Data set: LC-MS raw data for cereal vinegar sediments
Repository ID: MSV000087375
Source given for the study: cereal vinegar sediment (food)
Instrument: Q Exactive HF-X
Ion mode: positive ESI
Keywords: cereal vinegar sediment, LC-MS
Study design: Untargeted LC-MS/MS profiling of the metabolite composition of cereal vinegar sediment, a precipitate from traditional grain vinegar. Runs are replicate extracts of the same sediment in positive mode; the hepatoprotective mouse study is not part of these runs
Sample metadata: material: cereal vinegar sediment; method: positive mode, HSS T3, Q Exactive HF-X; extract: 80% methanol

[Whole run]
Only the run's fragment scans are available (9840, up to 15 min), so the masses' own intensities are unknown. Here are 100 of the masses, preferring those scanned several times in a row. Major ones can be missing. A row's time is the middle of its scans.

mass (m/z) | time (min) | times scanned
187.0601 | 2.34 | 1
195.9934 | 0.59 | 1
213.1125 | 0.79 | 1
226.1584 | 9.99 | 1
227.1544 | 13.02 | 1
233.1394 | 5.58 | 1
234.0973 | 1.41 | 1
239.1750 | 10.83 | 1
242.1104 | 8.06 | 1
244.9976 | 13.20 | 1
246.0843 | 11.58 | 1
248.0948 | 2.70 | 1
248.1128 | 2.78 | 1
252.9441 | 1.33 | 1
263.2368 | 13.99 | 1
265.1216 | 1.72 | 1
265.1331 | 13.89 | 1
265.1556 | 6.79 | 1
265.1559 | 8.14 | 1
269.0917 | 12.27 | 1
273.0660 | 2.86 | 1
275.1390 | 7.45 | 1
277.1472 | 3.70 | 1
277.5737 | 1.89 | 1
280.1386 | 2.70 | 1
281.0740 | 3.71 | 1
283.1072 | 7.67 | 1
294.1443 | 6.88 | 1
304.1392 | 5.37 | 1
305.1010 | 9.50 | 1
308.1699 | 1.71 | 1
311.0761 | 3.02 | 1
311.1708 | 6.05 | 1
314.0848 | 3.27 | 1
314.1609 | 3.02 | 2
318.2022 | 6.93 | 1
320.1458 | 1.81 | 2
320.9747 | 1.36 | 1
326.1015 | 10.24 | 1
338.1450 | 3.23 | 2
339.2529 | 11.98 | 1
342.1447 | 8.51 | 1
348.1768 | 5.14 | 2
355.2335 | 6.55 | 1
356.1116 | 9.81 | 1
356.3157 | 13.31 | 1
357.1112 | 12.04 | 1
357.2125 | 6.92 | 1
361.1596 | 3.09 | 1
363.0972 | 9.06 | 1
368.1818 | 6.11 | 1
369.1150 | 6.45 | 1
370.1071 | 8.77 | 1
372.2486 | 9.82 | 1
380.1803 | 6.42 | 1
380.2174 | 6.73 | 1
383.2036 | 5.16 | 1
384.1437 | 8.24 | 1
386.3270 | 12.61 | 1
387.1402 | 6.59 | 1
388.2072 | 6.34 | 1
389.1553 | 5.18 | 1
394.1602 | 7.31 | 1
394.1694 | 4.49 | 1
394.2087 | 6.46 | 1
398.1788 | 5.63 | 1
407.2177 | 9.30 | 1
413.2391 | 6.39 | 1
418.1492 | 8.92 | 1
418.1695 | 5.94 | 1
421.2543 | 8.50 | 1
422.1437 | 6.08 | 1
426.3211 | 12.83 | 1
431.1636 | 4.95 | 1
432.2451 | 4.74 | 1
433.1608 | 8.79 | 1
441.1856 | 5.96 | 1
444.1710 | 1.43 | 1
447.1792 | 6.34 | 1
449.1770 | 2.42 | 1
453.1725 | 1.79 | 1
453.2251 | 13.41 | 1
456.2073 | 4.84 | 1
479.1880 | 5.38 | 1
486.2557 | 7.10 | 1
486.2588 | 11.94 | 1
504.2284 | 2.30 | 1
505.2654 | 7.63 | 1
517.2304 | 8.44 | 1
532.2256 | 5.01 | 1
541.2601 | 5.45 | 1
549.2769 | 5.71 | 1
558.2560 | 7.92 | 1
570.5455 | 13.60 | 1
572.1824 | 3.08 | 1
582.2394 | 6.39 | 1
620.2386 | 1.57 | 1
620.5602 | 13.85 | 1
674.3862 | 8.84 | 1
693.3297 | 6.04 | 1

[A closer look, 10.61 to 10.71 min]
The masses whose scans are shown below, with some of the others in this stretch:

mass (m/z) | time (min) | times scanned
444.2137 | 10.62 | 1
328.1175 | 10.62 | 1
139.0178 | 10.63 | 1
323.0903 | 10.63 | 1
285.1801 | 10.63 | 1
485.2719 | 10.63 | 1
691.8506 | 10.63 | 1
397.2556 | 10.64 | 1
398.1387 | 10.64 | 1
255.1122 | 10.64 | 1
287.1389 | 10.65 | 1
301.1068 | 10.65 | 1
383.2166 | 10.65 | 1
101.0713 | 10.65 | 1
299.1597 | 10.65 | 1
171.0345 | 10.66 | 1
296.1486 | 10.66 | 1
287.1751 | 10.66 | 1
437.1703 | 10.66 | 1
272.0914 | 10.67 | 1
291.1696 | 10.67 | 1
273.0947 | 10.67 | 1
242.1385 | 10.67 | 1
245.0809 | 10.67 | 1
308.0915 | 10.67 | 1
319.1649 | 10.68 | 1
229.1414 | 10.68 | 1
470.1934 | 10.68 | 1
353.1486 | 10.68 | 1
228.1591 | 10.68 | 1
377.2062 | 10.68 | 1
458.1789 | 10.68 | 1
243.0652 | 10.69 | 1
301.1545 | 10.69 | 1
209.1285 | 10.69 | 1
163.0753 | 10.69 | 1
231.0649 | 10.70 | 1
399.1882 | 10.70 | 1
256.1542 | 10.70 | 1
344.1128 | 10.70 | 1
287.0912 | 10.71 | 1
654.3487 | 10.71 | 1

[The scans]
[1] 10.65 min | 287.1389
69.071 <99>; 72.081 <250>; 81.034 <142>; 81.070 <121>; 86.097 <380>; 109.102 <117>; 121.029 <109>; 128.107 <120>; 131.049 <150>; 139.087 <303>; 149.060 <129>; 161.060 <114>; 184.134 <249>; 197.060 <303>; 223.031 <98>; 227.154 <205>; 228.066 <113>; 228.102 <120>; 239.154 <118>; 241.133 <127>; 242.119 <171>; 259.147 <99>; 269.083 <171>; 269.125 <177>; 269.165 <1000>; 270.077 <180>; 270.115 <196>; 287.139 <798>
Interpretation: Best ion formula, uncertain: C16H19N2O3+. Confidence 0.87.
Peak formulas, by exact mass:
- 287.139 = C16H19N2O3+ (precursor)
- 270.115 = C16H16NO3+ (loss of NH3)
- 242.119 = C15H16NO2+ (loss of CH3NO)
- 228.102 = C14H14NO2+ (loss of C2H5NO)
- 228.066 = C13H10NO3+ (loss of C3H9N)
- 197.060 = C13H9O2+ (loss of C3H10N2O)
- 161.060 = C10H9O2+
- 149.060 = C9H9O2+
- 139.087 = C7H11N2O+
- 131.049 = C9H7O+
- 128.107 = C7H14NO+
- 121.029 = C7H5O2+
- 109.102 = C8H13+
- 86.097 = C5H12N+
- 81.070 = C6H9+
- 81.034 = C5H5O+
- 72.081 = C4H10N+
- 69.071 = C5H9+

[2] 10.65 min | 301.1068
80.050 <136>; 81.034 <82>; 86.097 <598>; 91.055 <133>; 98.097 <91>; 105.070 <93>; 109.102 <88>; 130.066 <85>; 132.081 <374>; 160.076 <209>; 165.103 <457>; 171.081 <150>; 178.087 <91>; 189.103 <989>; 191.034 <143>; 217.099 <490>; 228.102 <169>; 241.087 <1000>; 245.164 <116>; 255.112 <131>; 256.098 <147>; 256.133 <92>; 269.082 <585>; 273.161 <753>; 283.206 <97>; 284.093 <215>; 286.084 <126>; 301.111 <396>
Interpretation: Neutral losses: CH4O to 269.082, C2H4O2 to 241.087. Low-mass fragments fit 165.103 C9H13N2O+, 132.081 C9H10N+, 130.066 C9H8N+, 109.102 C8H13+, 105.070 C8H9+, 98.097 C6H12N+, 91.055 C7H7+, 86.097 C5H12N+, 81.034 C5H5O+, 80.050 C5H6N+.

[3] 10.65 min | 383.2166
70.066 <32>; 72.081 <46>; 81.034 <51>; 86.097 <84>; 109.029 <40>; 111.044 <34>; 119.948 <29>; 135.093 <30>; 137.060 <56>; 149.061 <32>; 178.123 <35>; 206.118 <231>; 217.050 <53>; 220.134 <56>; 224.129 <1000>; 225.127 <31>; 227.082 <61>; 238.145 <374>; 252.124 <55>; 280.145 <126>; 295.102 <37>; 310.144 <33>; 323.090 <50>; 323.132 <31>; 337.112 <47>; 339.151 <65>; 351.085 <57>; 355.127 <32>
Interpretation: Low-mass fragments fit 86.097 C5H12N+, 81.034 C5H5O+.

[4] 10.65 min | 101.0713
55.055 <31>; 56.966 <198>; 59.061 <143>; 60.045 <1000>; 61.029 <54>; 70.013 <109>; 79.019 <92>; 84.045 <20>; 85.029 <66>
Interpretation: Best ion formula, uncertain: C4H9N2O+. A better scan would help confirm this. Confidence 0.86.
Peak formulas, by exact mass:
- 60.045 = C2H6NO+ (loss of C2H3N)
- 59.061 = C2H7N2+ (loss of C2H2O)

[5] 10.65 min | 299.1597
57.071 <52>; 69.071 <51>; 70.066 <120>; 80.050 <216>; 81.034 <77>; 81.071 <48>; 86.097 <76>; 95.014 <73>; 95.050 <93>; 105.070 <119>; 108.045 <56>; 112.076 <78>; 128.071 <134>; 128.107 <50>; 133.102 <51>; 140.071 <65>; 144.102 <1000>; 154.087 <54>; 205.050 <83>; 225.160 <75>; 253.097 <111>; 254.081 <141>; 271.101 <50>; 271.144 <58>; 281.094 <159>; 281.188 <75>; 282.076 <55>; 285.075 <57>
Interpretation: Low-mass fragments fit 154.087 C8H12NO2+, 144.102 C7H14NO2+, 140.071 C7H10NO2+, 133.102 C10H13+, 128.107 C7H14NO+, 128.071 C6H10NO2+, 112.076 C6H10NO+, 108.045 C6H6NO+, 105.070 C8H9+, 95.050 C6H7O+, 95.014 C5H3O2+, 86.097 C5H12N+, 81.034 C5H5O+, 80.050 C5H6N+, 70.066 C4H8N+, 69.071 C5H9+, 57.071 C4H9+. Formula candidates: C14H23N2O5+ 0.38.

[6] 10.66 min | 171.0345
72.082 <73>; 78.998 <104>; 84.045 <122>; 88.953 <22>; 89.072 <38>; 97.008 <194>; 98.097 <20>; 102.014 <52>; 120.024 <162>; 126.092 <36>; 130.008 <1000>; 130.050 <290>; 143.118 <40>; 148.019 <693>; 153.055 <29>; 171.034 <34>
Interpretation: Low-mass fragments fit 84.045 C4H6NO+.

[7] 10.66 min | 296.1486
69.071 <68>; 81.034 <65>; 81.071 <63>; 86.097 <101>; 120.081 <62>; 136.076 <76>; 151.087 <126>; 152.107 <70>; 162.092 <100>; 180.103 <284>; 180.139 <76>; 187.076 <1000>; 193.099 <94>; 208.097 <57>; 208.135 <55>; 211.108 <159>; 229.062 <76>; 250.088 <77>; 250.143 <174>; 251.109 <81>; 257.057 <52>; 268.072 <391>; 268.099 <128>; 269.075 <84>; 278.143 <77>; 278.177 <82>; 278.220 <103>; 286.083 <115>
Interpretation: Low-mass fragments fit 151.087 C8H11N2O+, 136.076 C8H10NO+, 120.081 C8H10N+, 86.097 C5H12N+, 81.071 C6H9+, 81.034 C5H5O+, 69.071 C5H9+.

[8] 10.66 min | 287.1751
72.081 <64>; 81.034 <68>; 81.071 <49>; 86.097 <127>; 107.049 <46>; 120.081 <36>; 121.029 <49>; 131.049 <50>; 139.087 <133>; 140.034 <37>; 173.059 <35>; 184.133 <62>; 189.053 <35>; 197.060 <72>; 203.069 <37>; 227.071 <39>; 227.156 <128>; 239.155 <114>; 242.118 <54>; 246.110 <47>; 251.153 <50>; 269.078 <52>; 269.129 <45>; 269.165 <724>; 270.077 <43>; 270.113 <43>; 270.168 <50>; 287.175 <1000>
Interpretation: Best ion formula, uncertain: C17H23N2O2+. Confidence 0.52.
Peak formulas, by exact mass:
- 287.175 = C17H23N2O2+ (precursor)
- 269.165 = C17H21N2O+ (loss of H2O)
- 239.155 = C16H19N2+ (loss of CH4O2)
- 227.156 = C15H19N2+ (loss of C2H4O2)
- 139.087 = C7H11N2O+
- 131.049 = C9H7O+
- 121.029 = C7H5O2+
- 120.081 = C8H10N+
- 107.049 = C7H7O+
- 86.097 = C5H12N+
- 81.071 = C6H9+
- 81.034 = C5H5O+
- 72.081 = C4H10N+

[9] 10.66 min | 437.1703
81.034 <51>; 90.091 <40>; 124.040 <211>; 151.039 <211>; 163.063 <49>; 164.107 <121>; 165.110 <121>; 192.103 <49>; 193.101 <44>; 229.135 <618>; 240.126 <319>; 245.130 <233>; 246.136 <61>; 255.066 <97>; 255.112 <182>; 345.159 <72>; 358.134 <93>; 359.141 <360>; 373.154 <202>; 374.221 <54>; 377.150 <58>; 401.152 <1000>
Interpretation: Neutral losses: 2 H2O to 401.152. Low-mass fragments fit 124.040 C6H6NO2+, 81.034 C5H5O+.

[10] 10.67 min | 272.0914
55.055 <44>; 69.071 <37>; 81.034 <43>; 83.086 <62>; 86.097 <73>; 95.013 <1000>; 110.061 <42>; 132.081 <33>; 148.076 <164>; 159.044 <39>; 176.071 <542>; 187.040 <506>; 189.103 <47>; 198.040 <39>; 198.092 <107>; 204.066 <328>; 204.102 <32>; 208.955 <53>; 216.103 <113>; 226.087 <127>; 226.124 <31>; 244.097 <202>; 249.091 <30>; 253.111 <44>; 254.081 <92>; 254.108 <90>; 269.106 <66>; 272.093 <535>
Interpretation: Composition C15H14NO4+; not identified further. Confidence 1.00.
Peak formulas, by exact mass:
- 272.093 = C15H14NO4+ (precursor)
- 254.081 = C15H12NO3+ (loss of H2O)
- 226.087 = C14H12NO2+ (loss of CH2O2)
- 216.103 = C13H14NO2+ (loss of C2O2)
- 204.066 = C11H10NO3+ (loss of C4H4O)
- 198.092 = C13H12NO+ (loss of C2H2O3)
- 187.040 = C11H7O3+ (loss of C4H7NO)
- 176.071 = C10H10NO2+ (loss of C5H4O2)
- 148.076 = C9H10NO+
- 110.061 = C6H8NO+
- 95.013 = C5H3O2+
- 81.034 = C5H5O+
- 55.055 = C4H7+

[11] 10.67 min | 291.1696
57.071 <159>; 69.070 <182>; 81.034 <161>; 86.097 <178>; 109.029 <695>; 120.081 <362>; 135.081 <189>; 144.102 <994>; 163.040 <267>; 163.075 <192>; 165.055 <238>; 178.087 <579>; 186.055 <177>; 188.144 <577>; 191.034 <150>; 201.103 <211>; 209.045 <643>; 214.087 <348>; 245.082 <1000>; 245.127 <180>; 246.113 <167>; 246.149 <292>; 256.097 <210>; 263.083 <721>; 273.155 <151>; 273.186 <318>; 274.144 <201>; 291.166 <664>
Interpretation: Probably not a sample metabolite as such: calcium adduct ion, CaC10H27N4O3+. Confidence 0.52.

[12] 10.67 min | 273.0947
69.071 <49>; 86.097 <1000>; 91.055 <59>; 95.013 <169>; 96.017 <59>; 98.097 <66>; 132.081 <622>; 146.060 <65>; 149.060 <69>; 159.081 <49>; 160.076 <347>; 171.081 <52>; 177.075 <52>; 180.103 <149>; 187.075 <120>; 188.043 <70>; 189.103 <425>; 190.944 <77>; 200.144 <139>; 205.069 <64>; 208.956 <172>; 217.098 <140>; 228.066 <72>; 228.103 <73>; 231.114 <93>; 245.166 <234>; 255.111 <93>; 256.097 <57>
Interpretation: Best ion formula, uncertain: C15H14NO4+. What was isolated is the M+1 isotope of that ion.

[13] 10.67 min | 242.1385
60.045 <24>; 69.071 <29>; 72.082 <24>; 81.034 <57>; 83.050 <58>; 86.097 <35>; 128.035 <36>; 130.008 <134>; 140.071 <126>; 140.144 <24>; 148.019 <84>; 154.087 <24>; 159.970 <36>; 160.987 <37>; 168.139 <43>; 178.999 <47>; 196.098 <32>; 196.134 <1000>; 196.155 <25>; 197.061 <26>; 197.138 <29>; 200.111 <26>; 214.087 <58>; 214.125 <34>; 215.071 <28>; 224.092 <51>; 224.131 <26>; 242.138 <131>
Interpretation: Likely formula C12H19NO4 ([M+H]+, ion C12H20NO4+). Confidence 0.85.
Peak formulas, by exact mass:
- 242.138 = C12H20NO4+ (precursor)
- 196.134 = C11H18NO2+ (loss of CH2O2)
- 168.139 = C10H18NO+ (loss of C2H2O3)
- 140.071 = C7H10NO2+
- 83.050 = C5H7O+
- 81.034 = C5H5O+

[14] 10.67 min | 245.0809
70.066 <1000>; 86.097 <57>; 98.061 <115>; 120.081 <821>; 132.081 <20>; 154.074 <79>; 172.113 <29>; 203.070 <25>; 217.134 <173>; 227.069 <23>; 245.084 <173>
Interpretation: Low-mass fragments fit 98.061 C5H8NO+, 86.097 C5H12N+, 70.066 C4H8N+.

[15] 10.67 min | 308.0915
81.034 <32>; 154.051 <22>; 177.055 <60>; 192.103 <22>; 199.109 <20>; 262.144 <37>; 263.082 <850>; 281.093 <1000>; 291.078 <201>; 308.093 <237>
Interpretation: Best ion formula, uncertain: C18H14NO4+. A better scan would help confirm this. Much of the strong signal is not assigned to this ion.

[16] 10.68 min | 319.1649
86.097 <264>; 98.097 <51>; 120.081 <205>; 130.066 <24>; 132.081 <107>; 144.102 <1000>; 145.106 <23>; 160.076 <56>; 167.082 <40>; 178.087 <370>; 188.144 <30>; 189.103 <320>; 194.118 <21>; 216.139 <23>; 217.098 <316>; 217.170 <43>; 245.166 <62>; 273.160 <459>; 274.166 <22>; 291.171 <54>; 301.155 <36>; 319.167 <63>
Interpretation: Likely formula C17H22N2O4 ([M+H]+, ion C17H23N2O4+). Confidence 0.98. Class: Carboxylic acids and derivatives.
Peak formulas, by exact mass:
- 319.167 = C17H23N2O4+ (precursor)
- 291.171 = C16H23N2O3+ (loss of CO)
- 273.160 = C16H21N2O2+ (loss of CH2O2)
- 245.166 = C15H21N2O+ (loss of C2H2O3)
- 217.170 = C14H21N2+
- 217.098 = C12H13N2O2+
- 189.103 = C11H13N2O+
- 178.087 = C10H12NO2+
- 160.076 = C10H10NO+
- 144.102 = C7H14NO2+
- 132.081 = C9H10N+
- 120.081 = C8H10N+
- 98.097 = C6H12N+
- 86.097 = C5H12N+

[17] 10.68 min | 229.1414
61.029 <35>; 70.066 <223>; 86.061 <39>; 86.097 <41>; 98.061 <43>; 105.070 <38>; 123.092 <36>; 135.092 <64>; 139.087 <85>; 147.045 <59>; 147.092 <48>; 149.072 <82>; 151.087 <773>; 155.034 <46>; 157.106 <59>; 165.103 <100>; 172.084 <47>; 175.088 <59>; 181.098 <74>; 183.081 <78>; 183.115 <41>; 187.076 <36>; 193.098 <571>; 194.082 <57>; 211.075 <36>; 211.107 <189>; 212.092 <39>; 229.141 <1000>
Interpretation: Low-mass fragments fit 147.092 C9H11N2+, 135.092 C8H11N2+, 86.097 C5H12N+, 70.066 C4H8N+.

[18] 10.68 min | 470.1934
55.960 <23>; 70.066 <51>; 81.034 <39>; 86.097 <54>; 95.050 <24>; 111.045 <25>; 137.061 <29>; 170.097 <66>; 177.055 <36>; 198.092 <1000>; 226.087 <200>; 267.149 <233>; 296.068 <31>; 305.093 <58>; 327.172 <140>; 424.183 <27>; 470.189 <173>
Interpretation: Low-mass fragments fit 170.097 C12H12N+, 86.097 C5H12N+, 70.066 C4H8N+.

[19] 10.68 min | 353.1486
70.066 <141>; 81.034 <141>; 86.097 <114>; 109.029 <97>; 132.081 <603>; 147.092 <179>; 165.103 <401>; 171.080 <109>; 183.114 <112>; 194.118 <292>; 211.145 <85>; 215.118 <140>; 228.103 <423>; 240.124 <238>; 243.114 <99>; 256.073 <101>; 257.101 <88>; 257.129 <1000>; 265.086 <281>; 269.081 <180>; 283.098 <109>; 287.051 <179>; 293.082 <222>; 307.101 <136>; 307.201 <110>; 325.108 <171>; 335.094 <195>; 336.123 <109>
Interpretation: Likely formula C20H20N2O4 ([M+H]+, ion C20H21N2O4+). A better scan would help confirm this. Confidence 0.77.
Peak formulas, by exact mass:
- 293.082 = C18H13O4+ (loss of C2H8N2)
- 283.098 = C17H15O4+ (loss of C3H6N2)
- 257.129 = C15H17N2O2+ (loss of C5H4O2)
- 243.114 = C14H15N2O2+
- 228.103 = C14H14NO2+
- 194.118 = C11H16NO2+
- 183.114 = C9H15N2O2+
- 165.103 = C9H13N2O+
- 147.092 = C9H11N2+
- 132.081 = C9H10N+
- 109.029 = C6H5O2+
- 86.097 = C5H12N+
- 81.034 = C5H5O+
- 70.066 = C4H8N+

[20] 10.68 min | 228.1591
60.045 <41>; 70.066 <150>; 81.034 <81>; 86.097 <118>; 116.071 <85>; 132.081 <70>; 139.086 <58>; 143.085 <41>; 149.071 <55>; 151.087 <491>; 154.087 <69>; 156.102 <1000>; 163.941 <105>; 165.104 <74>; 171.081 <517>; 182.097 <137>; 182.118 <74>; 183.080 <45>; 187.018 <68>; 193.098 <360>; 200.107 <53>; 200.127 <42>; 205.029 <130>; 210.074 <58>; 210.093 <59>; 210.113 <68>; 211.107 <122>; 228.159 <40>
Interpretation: Likely formula C12H21NO3 ([M+H]+, ion C12H22NO3+).

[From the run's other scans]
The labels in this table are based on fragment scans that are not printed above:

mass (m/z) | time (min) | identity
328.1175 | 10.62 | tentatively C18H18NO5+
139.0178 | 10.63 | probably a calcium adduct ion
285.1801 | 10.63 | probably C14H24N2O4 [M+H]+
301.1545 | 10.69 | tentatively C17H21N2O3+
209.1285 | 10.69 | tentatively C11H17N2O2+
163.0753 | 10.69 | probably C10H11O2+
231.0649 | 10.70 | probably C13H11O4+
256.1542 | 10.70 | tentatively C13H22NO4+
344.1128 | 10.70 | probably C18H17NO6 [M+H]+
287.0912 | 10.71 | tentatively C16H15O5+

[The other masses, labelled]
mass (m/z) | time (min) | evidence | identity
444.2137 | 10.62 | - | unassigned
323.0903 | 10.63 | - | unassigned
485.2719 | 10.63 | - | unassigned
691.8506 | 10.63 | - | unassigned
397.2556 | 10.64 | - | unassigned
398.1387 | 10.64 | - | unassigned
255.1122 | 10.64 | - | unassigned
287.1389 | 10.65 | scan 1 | tentatively C16H19N2O3+
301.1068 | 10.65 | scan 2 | unassigned
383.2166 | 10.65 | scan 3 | unassigned
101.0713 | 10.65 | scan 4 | tentatively C4H9N2O+
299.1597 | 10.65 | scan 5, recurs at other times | unassigned (perhaps background, or a peak's tail)
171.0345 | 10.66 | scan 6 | unassigned
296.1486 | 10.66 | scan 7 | unassigned
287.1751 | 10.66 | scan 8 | tentatively C17H23N2O2+
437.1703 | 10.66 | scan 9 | unassigned
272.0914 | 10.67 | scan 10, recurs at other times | C15H14NO4+ (perhaps background, or a peak's tail)
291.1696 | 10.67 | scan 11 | probably a calcium adduct ion
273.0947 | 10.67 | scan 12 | perhaps an isotope peak of C15H14NO4+
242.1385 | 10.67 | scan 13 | probably C12H19NO4 [M+H]+
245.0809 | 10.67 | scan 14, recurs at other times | unassigned (perhaps background, or a peak's tail)
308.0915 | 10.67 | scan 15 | tentatively C18H14NO4+ (the spectrum may be mixed)
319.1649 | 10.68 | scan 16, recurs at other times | probably C17H22N2O4 [M+H]+ (perhaps background, or a peak's tail)
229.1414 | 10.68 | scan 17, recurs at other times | unassigned (perhaps background, or a peak's tail)
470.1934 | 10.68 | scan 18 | unassigned
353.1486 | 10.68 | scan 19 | probably C20H20N2O4 [M+H]+
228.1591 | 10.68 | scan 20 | probably C12H21NO3 [M+H]+
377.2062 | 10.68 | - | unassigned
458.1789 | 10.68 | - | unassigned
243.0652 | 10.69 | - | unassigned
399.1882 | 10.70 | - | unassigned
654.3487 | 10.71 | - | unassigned